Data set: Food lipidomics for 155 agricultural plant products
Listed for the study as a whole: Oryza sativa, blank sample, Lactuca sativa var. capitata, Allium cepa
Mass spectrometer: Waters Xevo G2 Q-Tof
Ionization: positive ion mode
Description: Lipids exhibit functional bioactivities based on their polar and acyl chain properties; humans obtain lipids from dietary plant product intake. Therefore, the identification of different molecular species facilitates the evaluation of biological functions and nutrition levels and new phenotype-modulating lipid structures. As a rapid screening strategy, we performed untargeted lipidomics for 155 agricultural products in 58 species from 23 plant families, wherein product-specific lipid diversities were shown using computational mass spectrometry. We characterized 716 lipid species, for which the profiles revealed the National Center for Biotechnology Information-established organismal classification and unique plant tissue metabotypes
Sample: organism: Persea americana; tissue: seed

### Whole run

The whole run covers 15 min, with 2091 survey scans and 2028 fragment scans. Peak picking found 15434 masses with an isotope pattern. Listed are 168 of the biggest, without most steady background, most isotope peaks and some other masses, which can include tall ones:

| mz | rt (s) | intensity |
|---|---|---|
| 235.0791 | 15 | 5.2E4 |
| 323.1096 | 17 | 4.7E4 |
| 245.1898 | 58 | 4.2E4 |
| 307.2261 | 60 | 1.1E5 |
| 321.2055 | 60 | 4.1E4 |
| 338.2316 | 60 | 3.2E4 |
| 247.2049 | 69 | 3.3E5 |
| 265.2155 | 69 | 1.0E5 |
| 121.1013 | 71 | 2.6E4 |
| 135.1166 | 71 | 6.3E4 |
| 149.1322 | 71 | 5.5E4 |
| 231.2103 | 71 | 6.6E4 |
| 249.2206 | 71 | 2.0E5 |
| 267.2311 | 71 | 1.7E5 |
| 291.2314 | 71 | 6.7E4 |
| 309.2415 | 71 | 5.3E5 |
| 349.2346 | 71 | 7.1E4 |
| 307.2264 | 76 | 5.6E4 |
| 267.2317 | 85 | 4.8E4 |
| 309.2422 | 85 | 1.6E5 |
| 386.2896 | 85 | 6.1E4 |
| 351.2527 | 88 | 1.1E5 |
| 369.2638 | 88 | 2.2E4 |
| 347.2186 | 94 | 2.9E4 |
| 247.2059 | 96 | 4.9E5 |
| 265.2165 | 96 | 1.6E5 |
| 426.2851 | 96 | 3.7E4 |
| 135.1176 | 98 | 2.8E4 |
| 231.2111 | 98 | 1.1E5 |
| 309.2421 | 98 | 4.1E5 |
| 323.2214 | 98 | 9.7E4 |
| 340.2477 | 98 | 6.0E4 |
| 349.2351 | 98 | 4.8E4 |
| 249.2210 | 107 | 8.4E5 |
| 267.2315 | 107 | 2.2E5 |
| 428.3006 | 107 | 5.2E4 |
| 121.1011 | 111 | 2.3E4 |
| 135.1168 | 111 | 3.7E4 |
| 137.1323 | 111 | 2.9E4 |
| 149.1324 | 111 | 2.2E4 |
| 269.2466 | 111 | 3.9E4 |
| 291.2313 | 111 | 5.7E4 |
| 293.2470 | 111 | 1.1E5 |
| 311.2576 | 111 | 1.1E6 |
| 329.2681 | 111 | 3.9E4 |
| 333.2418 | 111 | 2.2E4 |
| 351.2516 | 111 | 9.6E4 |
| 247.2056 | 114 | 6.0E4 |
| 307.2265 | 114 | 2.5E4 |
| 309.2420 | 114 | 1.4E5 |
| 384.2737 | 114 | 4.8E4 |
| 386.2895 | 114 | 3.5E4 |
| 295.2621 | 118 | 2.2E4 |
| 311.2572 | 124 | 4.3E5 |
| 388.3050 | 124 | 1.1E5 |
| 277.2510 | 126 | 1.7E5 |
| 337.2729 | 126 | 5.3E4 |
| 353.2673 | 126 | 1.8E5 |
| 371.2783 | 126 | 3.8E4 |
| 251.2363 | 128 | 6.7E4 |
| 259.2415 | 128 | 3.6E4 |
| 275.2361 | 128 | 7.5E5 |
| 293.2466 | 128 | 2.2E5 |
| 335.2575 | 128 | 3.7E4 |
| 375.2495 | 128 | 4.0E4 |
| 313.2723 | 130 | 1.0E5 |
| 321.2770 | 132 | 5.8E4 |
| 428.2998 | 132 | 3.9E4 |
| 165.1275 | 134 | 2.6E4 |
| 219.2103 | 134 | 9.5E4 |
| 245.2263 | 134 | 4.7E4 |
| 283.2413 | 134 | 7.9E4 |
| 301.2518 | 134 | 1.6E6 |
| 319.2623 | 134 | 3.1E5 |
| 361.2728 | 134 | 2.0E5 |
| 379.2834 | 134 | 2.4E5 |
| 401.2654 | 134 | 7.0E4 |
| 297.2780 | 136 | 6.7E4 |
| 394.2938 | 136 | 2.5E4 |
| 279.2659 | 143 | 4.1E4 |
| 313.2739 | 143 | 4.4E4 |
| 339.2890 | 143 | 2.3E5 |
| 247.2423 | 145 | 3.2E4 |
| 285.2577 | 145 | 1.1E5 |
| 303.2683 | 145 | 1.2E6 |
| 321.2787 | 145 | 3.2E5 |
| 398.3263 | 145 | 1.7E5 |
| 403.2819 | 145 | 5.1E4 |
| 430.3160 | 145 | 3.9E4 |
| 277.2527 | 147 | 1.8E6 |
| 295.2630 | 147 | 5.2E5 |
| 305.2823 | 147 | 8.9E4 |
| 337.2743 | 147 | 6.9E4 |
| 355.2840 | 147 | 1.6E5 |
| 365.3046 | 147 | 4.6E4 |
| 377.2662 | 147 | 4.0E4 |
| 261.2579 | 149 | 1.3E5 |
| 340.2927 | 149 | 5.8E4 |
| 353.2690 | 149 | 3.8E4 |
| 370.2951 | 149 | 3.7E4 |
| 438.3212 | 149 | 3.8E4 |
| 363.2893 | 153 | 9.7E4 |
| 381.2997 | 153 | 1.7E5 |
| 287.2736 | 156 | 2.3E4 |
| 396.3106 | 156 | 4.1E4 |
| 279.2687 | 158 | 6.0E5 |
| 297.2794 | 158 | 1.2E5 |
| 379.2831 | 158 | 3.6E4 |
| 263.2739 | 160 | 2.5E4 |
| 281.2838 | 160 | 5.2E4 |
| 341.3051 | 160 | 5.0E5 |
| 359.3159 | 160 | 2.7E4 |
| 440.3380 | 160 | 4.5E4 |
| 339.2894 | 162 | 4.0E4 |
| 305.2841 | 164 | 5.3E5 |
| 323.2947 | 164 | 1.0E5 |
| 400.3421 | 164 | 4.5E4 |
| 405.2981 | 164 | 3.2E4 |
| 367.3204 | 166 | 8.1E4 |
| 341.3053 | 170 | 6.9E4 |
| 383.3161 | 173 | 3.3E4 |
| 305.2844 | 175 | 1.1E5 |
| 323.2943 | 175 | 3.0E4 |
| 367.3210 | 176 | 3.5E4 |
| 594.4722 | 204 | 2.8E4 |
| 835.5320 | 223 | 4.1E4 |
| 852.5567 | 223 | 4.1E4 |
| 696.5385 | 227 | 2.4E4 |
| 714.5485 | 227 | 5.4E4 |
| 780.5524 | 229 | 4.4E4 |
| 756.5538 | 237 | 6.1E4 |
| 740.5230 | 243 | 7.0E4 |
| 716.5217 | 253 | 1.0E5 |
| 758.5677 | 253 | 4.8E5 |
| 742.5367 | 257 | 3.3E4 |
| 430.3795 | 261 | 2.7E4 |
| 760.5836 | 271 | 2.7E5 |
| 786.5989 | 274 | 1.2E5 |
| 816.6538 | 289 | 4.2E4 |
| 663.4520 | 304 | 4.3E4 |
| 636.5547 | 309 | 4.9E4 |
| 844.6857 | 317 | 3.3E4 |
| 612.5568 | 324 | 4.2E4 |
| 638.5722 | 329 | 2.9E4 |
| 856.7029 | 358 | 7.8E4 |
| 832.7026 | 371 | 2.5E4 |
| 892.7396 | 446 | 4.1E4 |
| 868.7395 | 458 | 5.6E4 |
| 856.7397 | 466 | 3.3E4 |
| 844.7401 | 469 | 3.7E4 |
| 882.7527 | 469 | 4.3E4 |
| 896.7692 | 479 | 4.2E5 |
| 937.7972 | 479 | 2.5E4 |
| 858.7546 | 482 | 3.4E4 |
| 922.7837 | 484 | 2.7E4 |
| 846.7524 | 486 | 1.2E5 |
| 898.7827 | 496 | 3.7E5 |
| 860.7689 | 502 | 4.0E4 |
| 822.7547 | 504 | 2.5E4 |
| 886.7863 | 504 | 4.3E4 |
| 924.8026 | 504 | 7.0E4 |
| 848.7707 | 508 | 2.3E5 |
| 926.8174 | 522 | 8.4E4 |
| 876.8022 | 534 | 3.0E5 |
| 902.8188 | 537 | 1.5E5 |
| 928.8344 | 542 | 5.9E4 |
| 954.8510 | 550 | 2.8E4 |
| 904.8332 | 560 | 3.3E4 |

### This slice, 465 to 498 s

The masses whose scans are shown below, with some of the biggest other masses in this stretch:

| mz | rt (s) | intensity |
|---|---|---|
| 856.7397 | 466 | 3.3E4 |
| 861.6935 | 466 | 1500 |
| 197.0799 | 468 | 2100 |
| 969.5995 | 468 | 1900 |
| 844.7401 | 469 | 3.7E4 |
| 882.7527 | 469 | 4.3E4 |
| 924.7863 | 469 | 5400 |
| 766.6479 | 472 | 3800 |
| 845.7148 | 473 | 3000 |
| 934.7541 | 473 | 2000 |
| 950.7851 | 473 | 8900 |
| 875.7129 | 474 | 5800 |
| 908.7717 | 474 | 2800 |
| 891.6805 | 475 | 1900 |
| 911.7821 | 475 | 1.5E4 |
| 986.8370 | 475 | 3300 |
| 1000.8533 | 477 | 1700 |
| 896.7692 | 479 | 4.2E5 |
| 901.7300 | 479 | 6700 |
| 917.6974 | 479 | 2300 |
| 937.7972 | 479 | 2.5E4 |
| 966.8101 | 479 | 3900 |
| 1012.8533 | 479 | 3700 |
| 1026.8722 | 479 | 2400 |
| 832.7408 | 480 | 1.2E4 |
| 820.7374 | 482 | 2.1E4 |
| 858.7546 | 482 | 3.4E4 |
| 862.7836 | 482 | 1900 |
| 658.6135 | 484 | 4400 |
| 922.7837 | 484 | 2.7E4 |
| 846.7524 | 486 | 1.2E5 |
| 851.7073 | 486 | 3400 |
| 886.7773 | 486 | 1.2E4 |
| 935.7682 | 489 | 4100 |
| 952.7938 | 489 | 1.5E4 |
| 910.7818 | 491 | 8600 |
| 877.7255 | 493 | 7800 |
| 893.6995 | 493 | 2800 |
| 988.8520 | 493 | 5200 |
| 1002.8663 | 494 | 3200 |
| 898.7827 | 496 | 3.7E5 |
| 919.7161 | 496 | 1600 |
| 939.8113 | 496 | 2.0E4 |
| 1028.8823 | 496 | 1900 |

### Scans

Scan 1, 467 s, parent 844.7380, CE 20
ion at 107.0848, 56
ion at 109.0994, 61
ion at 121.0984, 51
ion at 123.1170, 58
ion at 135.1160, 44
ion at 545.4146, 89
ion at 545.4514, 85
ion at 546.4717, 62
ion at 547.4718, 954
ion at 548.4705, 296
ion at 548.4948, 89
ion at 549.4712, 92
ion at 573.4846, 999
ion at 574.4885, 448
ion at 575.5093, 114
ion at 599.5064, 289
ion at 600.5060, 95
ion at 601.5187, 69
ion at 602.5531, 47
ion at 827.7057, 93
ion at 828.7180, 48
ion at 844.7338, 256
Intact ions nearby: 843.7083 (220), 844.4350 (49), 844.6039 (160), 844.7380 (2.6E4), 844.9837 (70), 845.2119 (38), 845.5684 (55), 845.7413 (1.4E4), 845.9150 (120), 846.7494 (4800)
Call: The ion is C53H98NO6+.

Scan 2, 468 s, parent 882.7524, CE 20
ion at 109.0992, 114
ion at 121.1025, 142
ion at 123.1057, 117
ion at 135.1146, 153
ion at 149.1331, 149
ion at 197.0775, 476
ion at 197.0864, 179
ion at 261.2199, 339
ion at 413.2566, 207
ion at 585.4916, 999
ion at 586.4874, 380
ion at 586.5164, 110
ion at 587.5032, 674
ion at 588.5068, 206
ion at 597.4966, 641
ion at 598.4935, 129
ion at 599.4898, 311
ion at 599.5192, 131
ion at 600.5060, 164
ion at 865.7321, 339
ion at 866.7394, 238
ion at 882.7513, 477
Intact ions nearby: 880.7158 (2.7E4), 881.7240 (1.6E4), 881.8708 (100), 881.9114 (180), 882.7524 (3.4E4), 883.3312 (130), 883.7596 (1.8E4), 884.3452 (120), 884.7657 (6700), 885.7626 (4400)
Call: The ion is C56H100NO6+. Likely class: Glycerolipids.

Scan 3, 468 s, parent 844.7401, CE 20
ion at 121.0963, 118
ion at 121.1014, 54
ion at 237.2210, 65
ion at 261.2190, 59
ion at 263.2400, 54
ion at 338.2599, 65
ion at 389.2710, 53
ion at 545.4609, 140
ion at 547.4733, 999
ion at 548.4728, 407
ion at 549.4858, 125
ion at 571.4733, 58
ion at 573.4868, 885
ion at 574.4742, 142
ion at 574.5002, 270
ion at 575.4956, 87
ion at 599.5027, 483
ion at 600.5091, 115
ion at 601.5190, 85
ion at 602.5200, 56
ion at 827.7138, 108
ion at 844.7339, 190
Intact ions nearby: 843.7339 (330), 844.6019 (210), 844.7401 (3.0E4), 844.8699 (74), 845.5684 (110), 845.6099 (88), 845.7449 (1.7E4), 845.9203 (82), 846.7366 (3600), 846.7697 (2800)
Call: Peaks explained: 827.7138 C53H95O6+, 599.5027 C39H67O4+, 574.5002 C33H68NO6+, 573.4868 C37H65O4+, 549.4858 C35H65O4+, 547.4733 C35H63O4+. The ion is C53H98NO6+.

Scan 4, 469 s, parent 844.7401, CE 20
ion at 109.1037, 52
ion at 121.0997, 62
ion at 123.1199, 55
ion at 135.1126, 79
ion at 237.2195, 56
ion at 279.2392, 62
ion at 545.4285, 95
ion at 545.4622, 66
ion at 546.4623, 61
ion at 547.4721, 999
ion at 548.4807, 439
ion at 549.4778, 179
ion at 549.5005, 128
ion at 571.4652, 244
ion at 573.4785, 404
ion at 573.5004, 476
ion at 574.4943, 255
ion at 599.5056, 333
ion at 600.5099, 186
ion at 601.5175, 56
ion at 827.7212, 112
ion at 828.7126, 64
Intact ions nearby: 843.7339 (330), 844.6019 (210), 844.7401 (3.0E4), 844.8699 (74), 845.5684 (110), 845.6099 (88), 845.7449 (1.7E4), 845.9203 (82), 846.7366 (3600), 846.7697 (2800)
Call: Peaks explained: 828.7126 C52H94NO6+, 601.5175 C39H69O4+, 599.5056 C39H67O4+, 547.4721 C35H63O4+. The ion is C53H98NO6+. Likely class: Glycerolipids.

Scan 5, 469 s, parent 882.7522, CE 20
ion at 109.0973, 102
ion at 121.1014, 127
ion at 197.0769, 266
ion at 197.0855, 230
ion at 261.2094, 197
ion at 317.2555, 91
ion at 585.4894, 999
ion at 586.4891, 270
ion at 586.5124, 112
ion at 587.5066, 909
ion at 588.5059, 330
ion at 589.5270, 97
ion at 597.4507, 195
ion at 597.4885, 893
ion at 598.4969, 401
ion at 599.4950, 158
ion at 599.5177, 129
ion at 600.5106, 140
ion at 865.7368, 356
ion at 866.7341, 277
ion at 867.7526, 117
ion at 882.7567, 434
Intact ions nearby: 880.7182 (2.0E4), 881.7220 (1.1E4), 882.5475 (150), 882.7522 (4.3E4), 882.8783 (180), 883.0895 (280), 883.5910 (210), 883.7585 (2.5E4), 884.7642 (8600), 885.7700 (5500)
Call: Lipid: TG 53:6 (C56H96O6, [M+NH4]+).

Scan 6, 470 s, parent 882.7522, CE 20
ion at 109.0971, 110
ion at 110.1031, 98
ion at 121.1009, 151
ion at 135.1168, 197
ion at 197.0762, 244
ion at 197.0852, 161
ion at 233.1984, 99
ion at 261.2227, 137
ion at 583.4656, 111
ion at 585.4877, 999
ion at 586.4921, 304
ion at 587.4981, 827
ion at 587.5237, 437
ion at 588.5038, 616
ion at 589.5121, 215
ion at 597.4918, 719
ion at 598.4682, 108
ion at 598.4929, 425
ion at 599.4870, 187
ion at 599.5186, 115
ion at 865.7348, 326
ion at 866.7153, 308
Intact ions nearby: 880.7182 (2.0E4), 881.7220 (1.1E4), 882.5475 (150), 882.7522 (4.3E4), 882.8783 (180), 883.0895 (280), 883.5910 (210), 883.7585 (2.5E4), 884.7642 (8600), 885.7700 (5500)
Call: Fragment formulas: 597.4918 C39H65O4+, 585.4877 C38H65O4+. triacylglycerol; TG 53:6; C56H96O6; [M+NH4]+.

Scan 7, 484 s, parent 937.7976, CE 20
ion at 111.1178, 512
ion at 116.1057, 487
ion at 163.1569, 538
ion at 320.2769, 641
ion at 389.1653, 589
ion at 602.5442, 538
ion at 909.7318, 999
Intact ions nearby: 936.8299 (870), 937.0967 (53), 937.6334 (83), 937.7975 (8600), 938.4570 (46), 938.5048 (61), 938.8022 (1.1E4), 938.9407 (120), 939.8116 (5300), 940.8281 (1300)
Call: The ion is C59H105N2O6+. This ion alone may not settle the call.

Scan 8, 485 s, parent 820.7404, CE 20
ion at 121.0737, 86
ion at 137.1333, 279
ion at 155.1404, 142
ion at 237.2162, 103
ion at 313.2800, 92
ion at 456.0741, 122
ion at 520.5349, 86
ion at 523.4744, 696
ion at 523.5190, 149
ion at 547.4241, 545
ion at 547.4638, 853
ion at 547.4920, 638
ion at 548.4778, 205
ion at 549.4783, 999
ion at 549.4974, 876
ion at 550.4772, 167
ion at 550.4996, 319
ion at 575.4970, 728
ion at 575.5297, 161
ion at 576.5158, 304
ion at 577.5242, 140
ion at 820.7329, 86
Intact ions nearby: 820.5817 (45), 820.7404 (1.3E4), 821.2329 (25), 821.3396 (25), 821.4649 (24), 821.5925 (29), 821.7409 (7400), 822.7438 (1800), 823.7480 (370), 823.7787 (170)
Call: Ion formula probably C51H98NO6+. This scan alone may not settle the call.

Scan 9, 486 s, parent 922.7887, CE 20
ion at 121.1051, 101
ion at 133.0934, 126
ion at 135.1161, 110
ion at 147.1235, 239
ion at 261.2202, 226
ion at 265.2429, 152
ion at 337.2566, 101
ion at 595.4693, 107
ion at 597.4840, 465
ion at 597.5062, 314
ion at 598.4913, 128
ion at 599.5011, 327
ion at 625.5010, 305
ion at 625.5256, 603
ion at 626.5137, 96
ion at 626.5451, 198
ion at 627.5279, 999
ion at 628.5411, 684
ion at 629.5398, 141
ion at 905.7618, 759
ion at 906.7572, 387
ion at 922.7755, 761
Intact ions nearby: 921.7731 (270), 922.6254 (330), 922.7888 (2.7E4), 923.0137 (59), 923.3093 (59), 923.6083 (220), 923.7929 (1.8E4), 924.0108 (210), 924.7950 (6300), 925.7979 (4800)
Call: Assigned product ions: 905.7618 C59H101O6+, 597.4840 C39H65O4+. The ion is C59H104NO6+. Likely class: Glycerolipids.

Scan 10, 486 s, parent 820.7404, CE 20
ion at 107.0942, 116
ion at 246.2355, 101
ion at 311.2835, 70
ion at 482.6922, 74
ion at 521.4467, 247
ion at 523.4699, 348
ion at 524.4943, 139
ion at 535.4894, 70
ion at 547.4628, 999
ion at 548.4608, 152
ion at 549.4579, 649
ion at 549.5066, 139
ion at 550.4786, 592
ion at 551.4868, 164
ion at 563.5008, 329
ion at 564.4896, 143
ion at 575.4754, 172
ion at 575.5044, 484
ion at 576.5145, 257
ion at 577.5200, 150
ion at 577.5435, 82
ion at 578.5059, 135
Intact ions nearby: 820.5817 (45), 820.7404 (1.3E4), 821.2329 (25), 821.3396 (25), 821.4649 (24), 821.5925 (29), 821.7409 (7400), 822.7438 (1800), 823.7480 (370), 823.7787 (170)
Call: Ion formula probably C51H98NO6+. Likely class: Glycerolipids.

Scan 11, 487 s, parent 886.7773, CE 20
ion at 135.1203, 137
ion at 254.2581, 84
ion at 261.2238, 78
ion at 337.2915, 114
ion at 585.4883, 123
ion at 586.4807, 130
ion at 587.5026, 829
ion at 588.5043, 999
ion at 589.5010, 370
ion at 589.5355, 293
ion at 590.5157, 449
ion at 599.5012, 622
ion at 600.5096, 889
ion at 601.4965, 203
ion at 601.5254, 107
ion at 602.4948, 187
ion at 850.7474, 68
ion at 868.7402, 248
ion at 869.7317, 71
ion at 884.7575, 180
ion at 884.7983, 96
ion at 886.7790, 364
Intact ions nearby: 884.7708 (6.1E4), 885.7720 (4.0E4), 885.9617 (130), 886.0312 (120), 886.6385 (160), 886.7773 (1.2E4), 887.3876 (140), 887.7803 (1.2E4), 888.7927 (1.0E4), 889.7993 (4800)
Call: The ion is C56H102NO6+. Likely class: Glycerolipids. What was isolated is the M+2 isotope of that ion.

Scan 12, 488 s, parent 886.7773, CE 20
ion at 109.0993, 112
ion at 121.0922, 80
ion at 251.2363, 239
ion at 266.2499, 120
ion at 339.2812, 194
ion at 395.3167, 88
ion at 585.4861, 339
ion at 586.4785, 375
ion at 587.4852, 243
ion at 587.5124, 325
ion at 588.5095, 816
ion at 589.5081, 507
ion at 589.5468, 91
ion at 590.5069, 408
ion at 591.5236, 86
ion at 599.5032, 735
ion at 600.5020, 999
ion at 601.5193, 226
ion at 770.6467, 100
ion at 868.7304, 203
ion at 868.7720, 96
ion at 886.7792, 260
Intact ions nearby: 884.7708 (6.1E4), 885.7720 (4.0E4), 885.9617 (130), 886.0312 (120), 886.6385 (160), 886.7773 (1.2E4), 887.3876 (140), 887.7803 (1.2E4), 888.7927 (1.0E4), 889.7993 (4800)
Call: The ion is C56H102NO6+. Likely class: Glycerolipids. What was isolated is the M+2 isotope of that ion.

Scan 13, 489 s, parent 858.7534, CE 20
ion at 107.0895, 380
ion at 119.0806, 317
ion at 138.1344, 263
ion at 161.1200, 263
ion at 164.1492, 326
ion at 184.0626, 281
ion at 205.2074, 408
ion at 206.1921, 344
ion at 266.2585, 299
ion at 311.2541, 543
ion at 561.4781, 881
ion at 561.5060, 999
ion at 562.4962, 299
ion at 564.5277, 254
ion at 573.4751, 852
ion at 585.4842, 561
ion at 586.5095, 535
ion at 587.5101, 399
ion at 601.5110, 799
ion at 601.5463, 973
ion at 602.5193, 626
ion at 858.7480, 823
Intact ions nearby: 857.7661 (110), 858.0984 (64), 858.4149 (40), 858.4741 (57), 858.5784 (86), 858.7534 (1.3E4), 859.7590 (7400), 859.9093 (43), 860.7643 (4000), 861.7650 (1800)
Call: The ion is C54H100NO6+. This scan alone may not settle the call.

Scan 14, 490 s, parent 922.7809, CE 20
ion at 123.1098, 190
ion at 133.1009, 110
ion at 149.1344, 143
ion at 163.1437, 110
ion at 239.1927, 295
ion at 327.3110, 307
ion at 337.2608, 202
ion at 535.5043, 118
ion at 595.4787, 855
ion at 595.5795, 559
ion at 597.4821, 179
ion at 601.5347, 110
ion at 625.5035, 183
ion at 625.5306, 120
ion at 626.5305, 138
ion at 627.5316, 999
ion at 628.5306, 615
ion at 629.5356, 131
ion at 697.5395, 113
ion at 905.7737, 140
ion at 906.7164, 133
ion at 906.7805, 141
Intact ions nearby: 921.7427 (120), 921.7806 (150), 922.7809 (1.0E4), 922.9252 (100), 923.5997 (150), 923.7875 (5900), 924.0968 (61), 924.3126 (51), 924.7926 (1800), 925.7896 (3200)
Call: Fragment formulas: 697.5395 C44H73O6+, 628.5306 C40H70NO4+, 627.5316 C41H71O4+, 595.5795 C42H75O+. Ion formula probably C59H104NO6+. Likely class: Glycerolipids.

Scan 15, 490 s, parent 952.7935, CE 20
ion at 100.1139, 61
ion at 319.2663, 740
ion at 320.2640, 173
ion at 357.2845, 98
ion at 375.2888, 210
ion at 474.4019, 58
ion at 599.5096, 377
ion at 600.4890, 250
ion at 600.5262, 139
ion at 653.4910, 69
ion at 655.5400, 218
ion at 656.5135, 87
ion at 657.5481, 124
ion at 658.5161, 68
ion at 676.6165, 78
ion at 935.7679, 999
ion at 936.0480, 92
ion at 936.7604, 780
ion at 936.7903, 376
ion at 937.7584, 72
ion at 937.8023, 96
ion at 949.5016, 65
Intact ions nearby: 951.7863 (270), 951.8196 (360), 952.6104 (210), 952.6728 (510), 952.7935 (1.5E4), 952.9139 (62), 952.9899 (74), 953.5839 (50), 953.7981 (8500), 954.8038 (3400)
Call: Ion formula probably C60H106NO7+.

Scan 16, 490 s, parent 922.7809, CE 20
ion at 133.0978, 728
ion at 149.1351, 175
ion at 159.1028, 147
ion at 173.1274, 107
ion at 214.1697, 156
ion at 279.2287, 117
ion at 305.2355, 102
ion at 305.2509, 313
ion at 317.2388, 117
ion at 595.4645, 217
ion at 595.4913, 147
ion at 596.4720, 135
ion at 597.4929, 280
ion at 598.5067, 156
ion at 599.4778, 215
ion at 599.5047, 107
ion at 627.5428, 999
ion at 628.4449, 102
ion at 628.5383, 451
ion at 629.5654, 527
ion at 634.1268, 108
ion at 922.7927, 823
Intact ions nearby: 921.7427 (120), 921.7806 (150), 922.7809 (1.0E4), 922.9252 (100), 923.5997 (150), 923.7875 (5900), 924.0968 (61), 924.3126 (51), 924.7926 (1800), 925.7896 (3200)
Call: Ion formula probably C59H104NO6+. Likely class: Glycerolipids.

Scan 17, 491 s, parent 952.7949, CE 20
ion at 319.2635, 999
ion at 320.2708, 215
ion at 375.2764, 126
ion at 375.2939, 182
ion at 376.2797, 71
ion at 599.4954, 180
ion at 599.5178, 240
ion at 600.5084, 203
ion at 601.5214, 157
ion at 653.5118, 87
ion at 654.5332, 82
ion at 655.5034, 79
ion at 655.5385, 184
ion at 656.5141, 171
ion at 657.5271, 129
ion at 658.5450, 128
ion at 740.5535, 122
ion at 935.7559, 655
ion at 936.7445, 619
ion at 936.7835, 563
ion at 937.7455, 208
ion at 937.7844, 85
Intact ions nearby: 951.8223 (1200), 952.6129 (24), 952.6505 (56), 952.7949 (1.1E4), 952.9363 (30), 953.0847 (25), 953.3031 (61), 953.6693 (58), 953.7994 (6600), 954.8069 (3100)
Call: Peaks explained: 658.5450 C41H72NO5+, 654.5332 C38H72NO7+, 653.5118 C42H69O5+, 601.5214 C39H69O4+, 319.2635 C21H35O2+. A weak lead: HexCer 54:6;O2, C60H107NO8, [M+H-H2O]+.

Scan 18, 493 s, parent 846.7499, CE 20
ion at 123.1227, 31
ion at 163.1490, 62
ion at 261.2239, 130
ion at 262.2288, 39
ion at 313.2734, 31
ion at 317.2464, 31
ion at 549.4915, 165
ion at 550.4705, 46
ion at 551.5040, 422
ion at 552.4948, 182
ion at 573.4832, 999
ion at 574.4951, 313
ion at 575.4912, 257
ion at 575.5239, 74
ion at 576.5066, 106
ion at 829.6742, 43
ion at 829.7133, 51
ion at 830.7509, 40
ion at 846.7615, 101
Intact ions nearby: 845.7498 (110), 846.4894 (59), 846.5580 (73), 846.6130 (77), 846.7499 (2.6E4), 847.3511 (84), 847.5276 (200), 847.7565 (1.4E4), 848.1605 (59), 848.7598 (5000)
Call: The ion is C53H100NO6+. Likely class: Glycerolipids.

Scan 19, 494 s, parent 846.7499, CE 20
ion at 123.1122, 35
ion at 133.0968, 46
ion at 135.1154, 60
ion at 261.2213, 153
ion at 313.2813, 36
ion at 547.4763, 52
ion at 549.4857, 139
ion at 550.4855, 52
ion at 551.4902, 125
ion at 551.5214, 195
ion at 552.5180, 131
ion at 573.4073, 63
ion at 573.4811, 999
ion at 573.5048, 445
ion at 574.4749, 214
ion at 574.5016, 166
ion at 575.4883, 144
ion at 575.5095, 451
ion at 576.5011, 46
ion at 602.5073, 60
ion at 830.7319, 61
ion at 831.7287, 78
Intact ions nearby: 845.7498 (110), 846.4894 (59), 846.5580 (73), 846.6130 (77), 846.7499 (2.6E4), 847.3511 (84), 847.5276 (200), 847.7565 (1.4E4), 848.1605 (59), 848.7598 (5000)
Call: The ion is C53H100NO6+. This scan alone may not settle the call.

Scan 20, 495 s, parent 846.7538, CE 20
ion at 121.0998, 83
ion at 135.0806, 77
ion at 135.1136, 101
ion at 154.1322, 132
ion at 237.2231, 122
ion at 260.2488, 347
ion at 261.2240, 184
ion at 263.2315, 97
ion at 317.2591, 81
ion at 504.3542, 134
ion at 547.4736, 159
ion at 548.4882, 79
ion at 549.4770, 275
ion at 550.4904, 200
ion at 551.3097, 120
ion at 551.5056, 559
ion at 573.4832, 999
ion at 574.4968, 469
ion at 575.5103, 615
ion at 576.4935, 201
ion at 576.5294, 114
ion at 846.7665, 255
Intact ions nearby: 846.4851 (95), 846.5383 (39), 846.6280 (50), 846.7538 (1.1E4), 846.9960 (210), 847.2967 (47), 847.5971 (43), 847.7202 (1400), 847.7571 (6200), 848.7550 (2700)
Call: The ion is C53H100NO6+. Likely class: Glycerolipids. This scan alone may not settle the call.

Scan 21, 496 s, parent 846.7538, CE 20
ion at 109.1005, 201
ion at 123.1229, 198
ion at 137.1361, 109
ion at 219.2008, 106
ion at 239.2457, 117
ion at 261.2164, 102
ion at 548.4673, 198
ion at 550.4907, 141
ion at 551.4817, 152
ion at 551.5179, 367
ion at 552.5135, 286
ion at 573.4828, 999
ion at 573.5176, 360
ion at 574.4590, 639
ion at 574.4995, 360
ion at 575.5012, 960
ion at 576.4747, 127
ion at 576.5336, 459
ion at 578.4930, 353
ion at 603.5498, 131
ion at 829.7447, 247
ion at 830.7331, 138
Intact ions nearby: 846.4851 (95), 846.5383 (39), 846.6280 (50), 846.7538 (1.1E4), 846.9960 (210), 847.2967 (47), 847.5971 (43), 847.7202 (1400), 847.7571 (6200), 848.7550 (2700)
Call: Assigned product ions: 576.5336 C37H70NO3+, 575.5012 C37H67O4+. The ion is C53H100NO6+. Likely class: Glycerolipids.

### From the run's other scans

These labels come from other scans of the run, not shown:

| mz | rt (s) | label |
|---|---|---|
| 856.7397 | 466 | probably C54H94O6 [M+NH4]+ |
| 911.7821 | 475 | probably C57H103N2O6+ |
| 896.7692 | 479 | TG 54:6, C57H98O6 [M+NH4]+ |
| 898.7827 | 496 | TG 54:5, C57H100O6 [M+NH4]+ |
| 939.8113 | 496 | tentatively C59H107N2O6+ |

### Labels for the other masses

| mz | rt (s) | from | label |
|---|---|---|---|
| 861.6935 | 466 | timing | probably [M+Na]+ of the molecule that gives 856.7397 (C54H94O6) |
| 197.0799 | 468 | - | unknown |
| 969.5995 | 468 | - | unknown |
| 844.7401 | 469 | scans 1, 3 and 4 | C53H98NO6+ |
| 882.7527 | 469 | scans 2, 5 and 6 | TG 53:6, C56H96O6 [M+NH4]+ |
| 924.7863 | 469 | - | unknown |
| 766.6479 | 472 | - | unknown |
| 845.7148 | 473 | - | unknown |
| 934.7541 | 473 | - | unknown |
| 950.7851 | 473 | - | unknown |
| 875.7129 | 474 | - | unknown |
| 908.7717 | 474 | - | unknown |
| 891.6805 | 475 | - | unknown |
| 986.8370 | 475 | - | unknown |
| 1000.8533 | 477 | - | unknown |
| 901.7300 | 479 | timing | probably [M+Na]+ of the molecule that gives 896.7692 (TG 54:6) |
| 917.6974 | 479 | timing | probably [M+K]+ of the molecule that gives 896.7692 (TG 54:6) |
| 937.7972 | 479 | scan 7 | probably C59H105N2O6+ |
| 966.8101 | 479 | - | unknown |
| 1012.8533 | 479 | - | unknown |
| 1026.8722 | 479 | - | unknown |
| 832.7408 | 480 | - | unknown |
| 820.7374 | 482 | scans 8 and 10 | tentatively C51H98NO6+ |
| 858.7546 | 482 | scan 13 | probably C54H100NO6+ |
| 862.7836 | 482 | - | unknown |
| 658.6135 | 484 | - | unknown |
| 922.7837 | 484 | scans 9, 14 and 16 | C59H104NO6+ |
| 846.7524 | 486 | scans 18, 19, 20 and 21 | C53H100NO6+ |
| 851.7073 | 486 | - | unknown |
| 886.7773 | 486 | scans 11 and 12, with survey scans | probably an isotope peak of 884.7697 |
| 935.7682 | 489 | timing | probably an in-source fragment of the molecule that gives 952.7938 (tentatively HexCer 54:6;O2) |
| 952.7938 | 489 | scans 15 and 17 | tentatively HexCer 54:6;O2, C60H107NO8 [M+H-H2O]+ |
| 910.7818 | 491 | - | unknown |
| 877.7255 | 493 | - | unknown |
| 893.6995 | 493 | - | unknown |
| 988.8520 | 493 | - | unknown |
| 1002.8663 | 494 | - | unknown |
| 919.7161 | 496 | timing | probably [M+K]+ of the molecule that gives 898.7827 (TG 54:5) |
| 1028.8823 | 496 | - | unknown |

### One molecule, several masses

- At 466 s, 2 masses probably come from one molecule, C54H94O6: 856.7397 [M+NH4]+ and 861.6935 [M+Na]+.
- At 479 s, 3 masses probably come from one molecule, TG 54:6 (C57H98O6): 896.7692 [M+NH4]+, 901.7300 [M+Na]+ and 917.6974 [M+K]+.
- At 489 s, 2 masses probably come from one molecule, tentatively HexCer 54:6;O2 (C60H107NO8): 952.7938 [M+H-H2O]+ and 935.7682 fragment.
- At 496 s, 2 masses probably come from one molecule, TG 54:5 (C57H100O6): 898.7827 [M+NH4]+ and 919.7161 [M+K]+.